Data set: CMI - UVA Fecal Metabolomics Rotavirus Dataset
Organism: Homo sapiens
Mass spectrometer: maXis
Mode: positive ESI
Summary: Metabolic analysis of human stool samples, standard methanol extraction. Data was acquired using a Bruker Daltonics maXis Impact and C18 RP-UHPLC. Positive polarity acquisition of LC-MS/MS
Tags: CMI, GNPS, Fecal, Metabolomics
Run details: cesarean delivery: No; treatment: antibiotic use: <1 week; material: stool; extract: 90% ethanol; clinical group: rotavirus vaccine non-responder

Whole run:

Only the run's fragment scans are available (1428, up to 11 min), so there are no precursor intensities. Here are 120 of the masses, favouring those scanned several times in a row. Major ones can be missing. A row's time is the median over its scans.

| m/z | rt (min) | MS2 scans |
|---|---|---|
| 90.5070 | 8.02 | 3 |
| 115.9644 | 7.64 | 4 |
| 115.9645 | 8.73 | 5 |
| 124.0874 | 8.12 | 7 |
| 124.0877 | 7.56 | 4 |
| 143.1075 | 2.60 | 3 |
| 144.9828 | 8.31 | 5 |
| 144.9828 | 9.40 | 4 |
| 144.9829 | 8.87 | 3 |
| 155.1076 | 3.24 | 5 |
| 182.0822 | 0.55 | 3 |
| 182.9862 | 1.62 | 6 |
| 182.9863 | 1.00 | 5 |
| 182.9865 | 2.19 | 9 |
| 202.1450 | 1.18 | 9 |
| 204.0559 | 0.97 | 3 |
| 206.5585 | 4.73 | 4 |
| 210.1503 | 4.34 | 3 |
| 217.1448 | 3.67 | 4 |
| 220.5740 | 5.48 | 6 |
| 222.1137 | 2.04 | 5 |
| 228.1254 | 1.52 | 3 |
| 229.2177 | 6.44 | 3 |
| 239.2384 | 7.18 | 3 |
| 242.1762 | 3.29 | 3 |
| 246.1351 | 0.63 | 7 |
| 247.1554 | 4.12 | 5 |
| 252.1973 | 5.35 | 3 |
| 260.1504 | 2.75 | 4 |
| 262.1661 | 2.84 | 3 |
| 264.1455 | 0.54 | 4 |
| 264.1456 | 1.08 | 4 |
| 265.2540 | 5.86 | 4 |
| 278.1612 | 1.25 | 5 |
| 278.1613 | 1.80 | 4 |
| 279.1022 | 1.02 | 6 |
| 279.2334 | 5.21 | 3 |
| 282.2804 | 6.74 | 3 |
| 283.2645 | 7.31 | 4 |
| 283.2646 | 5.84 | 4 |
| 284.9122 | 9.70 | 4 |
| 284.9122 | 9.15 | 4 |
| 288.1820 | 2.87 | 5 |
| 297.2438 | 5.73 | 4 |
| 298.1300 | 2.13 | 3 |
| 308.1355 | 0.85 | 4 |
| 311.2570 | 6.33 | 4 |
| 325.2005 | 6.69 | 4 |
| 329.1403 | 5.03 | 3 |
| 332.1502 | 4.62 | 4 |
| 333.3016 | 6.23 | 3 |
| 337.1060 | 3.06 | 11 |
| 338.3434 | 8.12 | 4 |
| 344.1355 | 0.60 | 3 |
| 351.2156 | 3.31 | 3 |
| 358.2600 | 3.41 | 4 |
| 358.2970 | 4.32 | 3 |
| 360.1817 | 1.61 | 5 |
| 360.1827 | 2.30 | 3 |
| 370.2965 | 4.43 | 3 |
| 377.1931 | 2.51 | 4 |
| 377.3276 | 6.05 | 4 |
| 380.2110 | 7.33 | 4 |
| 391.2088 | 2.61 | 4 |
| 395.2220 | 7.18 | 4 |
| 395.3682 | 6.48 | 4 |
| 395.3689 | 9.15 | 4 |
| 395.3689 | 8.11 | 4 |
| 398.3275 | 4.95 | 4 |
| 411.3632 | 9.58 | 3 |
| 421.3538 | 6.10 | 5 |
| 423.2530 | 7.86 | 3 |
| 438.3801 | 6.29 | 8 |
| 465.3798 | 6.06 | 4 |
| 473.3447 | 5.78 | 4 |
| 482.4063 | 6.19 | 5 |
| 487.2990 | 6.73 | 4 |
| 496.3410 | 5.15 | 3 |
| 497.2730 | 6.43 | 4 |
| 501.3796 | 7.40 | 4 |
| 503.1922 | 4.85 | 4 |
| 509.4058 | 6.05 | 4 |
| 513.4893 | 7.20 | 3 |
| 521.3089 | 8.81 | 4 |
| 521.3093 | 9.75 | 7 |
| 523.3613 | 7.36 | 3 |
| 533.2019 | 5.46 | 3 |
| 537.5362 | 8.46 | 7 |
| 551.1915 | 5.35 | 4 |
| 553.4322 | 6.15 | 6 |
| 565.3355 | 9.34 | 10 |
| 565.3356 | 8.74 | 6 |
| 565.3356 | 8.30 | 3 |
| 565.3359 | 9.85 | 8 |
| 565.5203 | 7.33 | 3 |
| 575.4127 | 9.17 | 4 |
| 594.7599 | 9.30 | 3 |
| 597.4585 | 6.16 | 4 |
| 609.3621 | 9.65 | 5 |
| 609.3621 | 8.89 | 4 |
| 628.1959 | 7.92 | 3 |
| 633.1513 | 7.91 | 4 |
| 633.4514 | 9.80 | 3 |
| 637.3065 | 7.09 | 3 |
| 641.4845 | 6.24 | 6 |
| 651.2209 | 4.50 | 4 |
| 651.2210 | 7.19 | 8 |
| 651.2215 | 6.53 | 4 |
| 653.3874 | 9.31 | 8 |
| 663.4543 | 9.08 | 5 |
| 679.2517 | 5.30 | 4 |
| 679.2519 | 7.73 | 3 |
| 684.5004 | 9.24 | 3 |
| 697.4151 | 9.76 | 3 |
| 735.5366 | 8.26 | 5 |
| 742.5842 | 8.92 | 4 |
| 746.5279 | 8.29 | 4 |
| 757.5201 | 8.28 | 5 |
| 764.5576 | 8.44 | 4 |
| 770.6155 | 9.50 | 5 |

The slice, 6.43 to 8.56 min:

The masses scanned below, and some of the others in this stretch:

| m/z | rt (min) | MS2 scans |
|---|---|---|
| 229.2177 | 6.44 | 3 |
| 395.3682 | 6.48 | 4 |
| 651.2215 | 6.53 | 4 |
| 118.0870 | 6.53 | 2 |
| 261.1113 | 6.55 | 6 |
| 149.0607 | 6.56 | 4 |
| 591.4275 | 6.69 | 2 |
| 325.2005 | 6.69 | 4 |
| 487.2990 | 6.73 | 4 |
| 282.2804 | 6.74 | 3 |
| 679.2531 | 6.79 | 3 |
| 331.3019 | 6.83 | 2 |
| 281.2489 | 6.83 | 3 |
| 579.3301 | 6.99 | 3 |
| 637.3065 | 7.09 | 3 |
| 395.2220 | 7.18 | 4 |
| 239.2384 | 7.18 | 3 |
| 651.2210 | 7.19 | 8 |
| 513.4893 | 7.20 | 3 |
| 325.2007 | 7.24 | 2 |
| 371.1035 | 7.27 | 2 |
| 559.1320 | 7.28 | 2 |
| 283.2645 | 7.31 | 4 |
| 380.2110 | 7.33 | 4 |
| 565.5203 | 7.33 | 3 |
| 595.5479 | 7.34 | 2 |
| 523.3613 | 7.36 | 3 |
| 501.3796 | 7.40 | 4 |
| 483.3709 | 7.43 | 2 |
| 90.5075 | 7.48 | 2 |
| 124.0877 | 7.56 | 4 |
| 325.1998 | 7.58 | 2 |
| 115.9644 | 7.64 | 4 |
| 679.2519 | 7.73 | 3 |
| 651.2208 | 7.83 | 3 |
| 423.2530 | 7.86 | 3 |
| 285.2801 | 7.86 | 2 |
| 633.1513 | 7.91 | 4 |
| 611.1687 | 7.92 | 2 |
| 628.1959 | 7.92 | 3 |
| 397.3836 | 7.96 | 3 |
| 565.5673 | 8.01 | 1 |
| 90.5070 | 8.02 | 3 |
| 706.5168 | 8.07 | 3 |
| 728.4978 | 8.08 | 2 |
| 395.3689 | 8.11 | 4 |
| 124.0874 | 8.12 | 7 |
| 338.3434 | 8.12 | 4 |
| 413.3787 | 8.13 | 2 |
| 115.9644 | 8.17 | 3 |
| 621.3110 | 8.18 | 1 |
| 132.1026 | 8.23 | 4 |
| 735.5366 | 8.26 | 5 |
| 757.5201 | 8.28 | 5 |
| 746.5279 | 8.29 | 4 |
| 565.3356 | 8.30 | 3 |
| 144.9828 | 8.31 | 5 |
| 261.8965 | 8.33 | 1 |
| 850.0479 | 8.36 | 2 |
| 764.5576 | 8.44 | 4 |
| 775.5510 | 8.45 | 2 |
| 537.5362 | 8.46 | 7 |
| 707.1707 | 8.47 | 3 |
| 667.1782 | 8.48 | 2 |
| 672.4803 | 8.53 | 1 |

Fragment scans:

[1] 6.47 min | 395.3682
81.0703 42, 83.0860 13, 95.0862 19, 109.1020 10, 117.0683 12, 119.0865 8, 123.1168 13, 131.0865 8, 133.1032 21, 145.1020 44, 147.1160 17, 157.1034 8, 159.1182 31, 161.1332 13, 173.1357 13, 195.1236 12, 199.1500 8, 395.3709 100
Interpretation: Best ion formula, uncertain: C29H47+. Confidence 0.88.
Candidates, with the chance of each:
19% Ikshusterol, CCC(CCC(C)C1CCC2C3C(O)C=C4CC(O)CCC4(C)C3CCC12C)C(C)C as [M+H-2H2O]+
4% Stigmast-4-ene-3,6-diol, CCC(CCC(C)C1CCC2C3CC(O)C4=CC(O)CCC4(C)C3CCC12C)C(C)C as [M+H-2H2O]+
4% CCC(CCC(C)C1CCC2C3C=CC4=CC=CCC4(C)C3CCC12C)C(C)C as [M+H]+
73% not listed
Peaks:
81.0703 C6H9+
83.0860 C6H11+
95.0862 C7H11+
109.1020 C8H13+
119.0865 C9H11+
123.1168 C9H15+
131.0865 C10H11+
145.1020 C11H13+
159.1182 C12H15+
161.1332 C12H17+
199.1500 C15H19+ (loss of C14H28)
395.3709 precursor

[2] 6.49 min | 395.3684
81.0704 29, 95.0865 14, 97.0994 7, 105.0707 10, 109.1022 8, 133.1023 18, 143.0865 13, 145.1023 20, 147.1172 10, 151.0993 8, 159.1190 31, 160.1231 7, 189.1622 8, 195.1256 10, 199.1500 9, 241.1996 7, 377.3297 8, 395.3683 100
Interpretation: Best ion formula, uncertain: C29H47+. Confidence 0.83.
Candidates, with the chance of each:
16% Ikshusterol, CCC(CCC(C)C1CCC2C3C(O)C=C4CC(O)CCC4(C)C3CCC12C)C(C)C as [M+H-2H2O]+
7% CC=C(CCC(C)C1CCC2C3CC=C4C=CCCC4(C)C3CCC12C)C(C)C as [M+H]+
5% CCC(CCC(C)C1CCC2C3C=CC4=CC=CCC4(C)C3CCC12C)C(C)C as [M+H]+
72% not listed
Peaks:
81.0704 C6H9+
95.0865 C7H11+
105.0707 C8H9+
109.1022 C8H13+
133.1023 C10H13+
143.0865 C11H11+
145.1023 C11H13+
147.1172 C11H15+
199.1500 C15H19+ (loss of C14H28)
395.3683 precursor

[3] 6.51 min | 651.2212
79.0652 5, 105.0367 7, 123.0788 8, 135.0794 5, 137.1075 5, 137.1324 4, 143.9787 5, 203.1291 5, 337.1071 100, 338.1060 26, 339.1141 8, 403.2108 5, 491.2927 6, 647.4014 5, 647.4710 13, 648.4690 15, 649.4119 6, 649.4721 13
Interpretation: Best ion formula, uncertain: C36H36NaO10+. This scan alone may not settle the call. Confidence 0.84.
Peaks:
123.0788 C6H12NaO+
135.0794 C7H12NaO+
137.1324 C10H17+
203.1291 C10H19O4+

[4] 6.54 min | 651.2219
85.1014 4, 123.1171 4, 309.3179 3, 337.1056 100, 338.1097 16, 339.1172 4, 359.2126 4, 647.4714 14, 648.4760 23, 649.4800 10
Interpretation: Best ion formula, uncertain: C36H36NaO10+. Confidence 0.86.
Peaks:
337.1056 C18H18NaO5+

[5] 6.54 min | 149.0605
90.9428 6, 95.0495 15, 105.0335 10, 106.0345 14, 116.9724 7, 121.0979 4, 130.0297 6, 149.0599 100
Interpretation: C9H9O2+; most likely C9H8O2 as [M+H]+. No structure assigned.

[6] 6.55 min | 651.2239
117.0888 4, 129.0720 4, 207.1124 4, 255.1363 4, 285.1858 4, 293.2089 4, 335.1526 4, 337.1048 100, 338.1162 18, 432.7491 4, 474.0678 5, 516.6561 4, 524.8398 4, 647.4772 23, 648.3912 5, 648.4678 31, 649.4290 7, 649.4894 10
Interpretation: Best ion formula, uncertain: C36H36NaO10+. This scan alone may not settle the call. Confidence 0.84.
Peaks:
255.1363 C15H20NaO2+
285.1858 C19H25O2+
337.1048 C18H18NaO5+
338.1162 C20H18O5+•

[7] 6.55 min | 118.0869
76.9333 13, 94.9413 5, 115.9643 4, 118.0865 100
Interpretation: Best ion formula, uncertain: C5H12NO2+. This scan alone may not settle the call.

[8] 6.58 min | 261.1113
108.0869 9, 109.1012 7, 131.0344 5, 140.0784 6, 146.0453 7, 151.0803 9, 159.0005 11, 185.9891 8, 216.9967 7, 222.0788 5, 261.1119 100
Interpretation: Best ion formula, uncertain: C13H18NaO4+. This scan alone may not settle the call.

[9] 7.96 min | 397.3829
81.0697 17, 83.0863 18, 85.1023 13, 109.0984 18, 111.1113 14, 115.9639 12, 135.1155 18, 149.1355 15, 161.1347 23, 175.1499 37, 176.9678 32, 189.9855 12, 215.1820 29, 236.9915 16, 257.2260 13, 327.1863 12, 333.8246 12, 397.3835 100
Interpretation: Ion formula C29H49+; adduct and structure open. This scan alone may not settle the call. Much of the strong signal is not assigned to this ion.

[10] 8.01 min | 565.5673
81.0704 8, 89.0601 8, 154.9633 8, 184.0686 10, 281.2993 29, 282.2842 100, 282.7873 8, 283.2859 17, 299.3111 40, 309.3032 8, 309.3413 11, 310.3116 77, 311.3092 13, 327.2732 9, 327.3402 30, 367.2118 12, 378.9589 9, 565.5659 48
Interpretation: Best ion formula, uncertain: C36H73N2O2+.

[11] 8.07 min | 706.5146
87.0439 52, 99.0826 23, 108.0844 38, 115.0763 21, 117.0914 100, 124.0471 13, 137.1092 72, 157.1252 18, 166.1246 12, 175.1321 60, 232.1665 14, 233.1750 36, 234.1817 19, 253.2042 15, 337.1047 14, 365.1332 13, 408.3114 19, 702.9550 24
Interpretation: By mass alone: 115.0763 C6H11O2+, 87.0439 C4H7O2+.

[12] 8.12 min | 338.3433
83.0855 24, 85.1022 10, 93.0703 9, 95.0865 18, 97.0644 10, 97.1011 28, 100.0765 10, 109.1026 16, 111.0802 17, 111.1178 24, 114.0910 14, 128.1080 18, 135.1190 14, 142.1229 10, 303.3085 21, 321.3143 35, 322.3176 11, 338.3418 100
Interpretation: Ion formula C22H44NO+; adduct and structure open. Confidence 1.00.
Peaks:
83.0855 C6H11+
85.1022 C6H13+
93.0703 C7H9+
95.0865 C7H11+
97.0644 C6H9O+
97.1011 C7H13+
100.0765 C5H10NO+
109.1026 C8H13+
111.0802 C7H11O+
111.1178 C8H15+
114.0910 C6H12NO+
128.1080 C7H14NO+
142.1229 C8H16NO+ (loss of C14H28)
338.3418 precursor

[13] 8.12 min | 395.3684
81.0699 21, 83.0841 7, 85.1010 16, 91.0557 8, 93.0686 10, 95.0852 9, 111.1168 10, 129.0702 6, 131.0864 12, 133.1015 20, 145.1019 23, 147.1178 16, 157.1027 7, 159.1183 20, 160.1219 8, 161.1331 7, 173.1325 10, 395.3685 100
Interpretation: Best ion formula, uncertain: C29H47+. Confidence 0.88.
Candidates, with the chance of each:
19% Ikshusterol, CCC(CCC(C)C1CCC2C3C(O)C=C4CC(O)CCC4(C)C3CCC12C)C(C)C as [M+H-2H2O]+
4% Stigmast-4-ene-3,6-diol, CCC(CCC(C)C1CCC2C3CC(O)C4=CC(O)CCC4(C)C3CCC12C)C(C)C as [M+H-2H2O]+
4% CCC(CCC(C)C1CCC2C3C=CC4=CC=CCC4(C)C3CCC12C)C(C)C as [M+H]+
73% not listed
Peaks:
81.0699 C6H9+
85.1010 C6H13+
95.0852 C7H11+
111.1168 C8H15+
129.0702 C10H9+
131.0864 C10H11+
133.1015 C10H13+
145.1019 C11H13+
147.1178 C11H15+
157.1027 C12H13+
159.1183 C12H15+
161.1331 C12H17+
173.1325 C13H17+
395.3685 precursor

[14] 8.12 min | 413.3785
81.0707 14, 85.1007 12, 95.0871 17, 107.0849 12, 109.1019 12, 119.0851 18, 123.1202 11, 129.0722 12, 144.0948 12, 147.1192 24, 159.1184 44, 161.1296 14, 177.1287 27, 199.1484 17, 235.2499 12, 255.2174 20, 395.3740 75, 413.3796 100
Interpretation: Ion formula C29H49O+; adduct and structure open.

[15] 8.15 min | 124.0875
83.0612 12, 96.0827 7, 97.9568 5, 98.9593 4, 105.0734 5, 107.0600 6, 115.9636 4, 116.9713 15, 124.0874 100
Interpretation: Ion formula C6H10N3+; adduct and structure open.

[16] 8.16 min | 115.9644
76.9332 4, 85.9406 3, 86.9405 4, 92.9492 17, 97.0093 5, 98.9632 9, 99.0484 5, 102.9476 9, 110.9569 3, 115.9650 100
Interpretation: Likely inorganic or metal-containing ion. Confidence 0.80.

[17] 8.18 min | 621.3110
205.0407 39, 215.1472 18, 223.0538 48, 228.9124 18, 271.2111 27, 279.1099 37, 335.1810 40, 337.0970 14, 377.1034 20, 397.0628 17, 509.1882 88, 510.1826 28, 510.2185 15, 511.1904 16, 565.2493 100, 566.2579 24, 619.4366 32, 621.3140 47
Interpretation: C33H51O7P2+; most likely C33H50O7P2 as [M+H]+. No structure assigned. This scan alone may not settle the call. Confidence 0.86.
Peaks:
205.0407 C4H15O5P2+
223.0538 C11H12O3P+
335.1810 C26H23+
337.0970 C13H23O6P2+
397.0628 C17H19O7P2+
509.1882 C25H35O7P2+ (loss of C8H16)
565.2493 C29H43O7P2+ (loss of C4H8)
566.2579 C29H44O7P2+•
621.3140 precursor

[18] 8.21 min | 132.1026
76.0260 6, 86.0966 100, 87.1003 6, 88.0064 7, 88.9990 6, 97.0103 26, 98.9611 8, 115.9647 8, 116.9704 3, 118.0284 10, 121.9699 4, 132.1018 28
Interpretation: Tentatively Leucine, CC(C)CC(N)C(=O)O or a related isomer (C6H13NO2, [M+H]+). Confidence 0.51.
Peaks:
86.0966 C5H12N+ (loss of CH2O2)
132.1018 precursor

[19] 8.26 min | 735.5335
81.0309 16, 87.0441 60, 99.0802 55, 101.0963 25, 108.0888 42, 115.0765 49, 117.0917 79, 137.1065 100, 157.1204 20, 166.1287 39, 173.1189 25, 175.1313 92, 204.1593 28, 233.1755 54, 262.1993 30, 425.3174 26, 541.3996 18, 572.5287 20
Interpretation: By mass alone: 173.1189 C9H17O3+, 117.0917 C6H13O2+, 115.0765 C6H11O2+, 87.0441 C4H7O2+.

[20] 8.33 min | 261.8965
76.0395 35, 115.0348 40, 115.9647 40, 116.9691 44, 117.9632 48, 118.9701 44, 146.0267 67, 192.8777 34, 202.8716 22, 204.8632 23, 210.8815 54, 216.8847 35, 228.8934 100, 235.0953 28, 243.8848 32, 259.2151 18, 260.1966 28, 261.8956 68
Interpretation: Likely inorganic or metal-containing ion. Confidence 0.65.

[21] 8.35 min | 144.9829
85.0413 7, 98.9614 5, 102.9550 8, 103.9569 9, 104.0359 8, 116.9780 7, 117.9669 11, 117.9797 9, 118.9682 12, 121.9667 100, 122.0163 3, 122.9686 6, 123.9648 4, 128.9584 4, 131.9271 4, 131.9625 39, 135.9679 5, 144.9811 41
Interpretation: Likely inorganic or metal-containing ion. Confidence 0.80.

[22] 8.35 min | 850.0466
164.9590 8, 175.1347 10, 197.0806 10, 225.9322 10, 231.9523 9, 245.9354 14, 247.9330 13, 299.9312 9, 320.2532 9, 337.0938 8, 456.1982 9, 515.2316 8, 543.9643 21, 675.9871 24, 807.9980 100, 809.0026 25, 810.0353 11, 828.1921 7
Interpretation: Losses from the precursor: C3H6 to 807.9980.

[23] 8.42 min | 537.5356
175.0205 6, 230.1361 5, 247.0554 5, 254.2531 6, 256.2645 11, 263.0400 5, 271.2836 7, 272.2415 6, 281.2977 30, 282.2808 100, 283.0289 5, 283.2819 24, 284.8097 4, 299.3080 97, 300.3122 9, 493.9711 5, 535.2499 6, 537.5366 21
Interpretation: Tentatively N-[2-(hexadecanoylamino)ethyl]hexadecanamide, CCCCCCCCCCCCCCCC(=O)NCCNC(=O)CCCCCCCCCCCCCCC or a related isomer (C34H68N2O2, [M+H]+). Confidence 0.63. Likely class: Fatty Acyls. This scan alone may not settle the call.
Peaks:
256.2645 C16H34NO+
281.2977 C18H37N2+
282.2808 C18H36NO+
299.3080 C18H39N2O+
537.5366 precursor

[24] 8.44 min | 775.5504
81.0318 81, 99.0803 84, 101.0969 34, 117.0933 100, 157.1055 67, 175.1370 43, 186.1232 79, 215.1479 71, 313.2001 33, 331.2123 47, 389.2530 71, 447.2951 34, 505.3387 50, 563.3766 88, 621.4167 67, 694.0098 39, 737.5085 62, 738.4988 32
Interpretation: By mass alone: 101.0969 C6H13O+.

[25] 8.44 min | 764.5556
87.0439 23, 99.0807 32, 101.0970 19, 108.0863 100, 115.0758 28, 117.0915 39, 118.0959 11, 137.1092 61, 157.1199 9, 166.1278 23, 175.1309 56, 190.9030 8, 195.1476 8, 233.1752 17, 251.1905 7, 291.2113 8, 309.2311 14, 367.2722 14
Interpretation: By mass alone: 101.0970 C6H13O+, 87.0439 C4H7O2+.

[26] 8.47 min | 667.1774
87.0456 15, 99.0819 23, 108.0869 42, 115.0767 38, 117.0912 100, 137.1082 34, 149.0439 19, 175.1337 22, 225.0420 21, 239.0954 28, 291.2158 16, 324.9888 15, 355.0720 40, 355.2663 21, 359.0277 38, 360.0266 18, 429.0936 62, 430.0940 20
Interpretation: Likely siloxane background ion. Confidence 0.95.

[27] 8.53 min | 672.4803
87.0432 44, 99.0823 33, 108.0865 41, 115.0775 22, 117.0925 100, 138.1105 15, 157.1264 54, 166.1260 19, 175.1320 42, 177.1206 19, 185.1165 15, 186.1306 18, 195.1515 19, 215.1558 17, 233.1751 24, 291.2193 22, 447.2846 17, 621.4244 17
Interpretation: No annotation.

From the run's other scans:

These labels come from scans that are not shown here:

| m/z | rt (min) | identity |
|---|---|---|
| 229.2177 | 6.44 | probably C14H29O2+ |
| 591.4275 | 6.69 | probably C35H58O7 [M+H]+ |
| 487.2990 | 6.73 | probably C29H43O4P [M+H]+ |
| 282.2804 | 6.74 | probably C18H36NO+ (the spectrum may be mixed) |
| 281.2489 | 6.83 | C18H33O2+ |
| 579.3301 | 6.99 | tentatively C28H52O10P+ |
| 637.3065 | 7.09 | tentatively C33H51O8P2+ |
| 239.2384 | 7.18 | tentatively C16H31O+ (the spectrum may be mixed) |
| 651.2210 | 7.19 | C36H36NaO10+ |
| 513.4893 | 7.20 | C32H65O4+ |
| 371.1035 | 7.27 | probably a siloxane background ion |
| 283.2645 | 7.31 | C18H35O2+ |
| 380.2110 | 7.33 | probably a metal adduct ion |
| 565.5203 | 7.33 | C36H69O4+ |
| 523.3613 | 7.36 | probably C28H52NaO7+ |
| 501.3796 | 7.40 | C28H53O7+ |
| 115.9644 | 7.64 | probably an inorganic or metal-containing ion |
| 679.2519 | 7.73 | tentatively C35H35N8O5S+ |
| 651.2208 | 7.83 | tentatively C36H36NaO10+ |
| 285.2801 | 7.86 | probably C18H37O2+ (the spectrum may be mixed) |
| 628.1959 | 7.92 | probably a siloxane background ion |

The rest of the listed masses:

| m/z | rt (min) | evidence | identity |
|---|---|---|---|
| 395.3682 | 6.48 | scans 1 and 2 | tentatively C29H47+ |
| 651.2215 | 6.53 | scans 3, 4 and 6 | tentatively C36H36NaO10+ |
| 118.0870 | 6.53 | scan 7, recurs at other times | tentatively C5H12NO2+ (perhaps background, or a peak's tail) |
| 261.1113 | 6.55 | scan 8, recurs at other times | tentatively C13H18NaO4+ (perhaps background, or a peak's tail) |
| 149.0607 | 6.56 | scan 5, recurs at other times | probably C9H8O2 [M+H]+ (perhaps background, or a peak's tail) |
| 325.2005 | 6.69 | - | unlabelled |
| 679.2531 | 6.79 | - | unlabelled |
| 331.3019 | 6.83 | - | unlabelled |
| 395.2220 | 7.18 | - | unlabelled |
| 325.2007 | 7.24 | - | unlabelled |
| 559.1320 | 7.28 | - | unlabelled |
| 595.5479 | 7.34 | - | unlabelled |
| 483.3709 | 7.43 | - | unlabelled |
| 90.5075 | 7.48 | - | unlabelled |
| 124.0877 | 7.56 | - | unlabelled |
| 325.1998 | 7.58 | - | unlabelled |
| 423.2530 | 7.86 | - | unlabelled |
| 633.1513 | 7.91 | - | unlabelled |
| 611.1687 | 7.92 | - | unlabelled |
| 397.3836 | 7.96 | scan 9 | probably C29H49+ (the spectrum may be mixed) |
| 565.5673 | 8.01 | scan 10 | tentatively C36H73N2O2+ |
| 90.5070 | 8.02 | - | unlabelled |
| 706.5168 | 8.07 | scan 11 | unlabelled |
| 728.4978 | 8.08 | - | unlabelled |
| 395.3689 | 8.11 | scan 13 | tentatively C29H47+ |
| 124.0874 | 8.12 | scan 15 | probably C6H10N3+ |
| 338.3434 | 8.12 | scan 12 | C22H44NO+ |
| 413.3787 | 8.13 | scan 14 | probably C29H49O+ |
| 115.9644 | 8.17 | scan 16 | probably an inorganic or metal-containing ion |
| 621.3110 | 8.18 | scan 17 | probably C33H50O7P2 [M+H]+ |
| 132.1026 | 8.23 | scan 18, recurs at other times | tentatively Leucine or an isomer, C6H13NO2 [M+H]+ (perhaps background, or a peak's tail) |
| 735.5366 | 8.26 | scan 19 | unlabelled |
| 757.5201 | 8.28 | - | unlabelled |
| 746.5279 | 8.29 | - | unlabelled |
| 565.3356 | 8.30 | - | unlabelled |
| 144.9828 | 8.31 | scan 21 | probably an inorganic or metal-containing ion |
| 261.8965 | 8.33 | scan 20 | probably an inorganic or metal-containing ion |
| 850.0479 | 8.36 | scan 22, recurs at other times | unlabelled (perhaps background, or a peak's tail) |
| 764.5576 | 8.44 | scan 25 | unlabelled |
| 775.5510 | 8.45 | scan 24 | unlabelled |
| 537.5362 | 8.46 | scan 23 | tentatively N-[2-(hexadecanoylamino)ethyl]hexadecanamide or an isomer, C34H68N2O2 [M+H]+, usually a lab contaminant |
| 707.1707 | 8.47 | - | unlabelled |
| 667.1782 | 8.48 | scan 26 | probably a siloxane background ion |
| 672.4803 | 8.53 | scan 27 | unlabelled |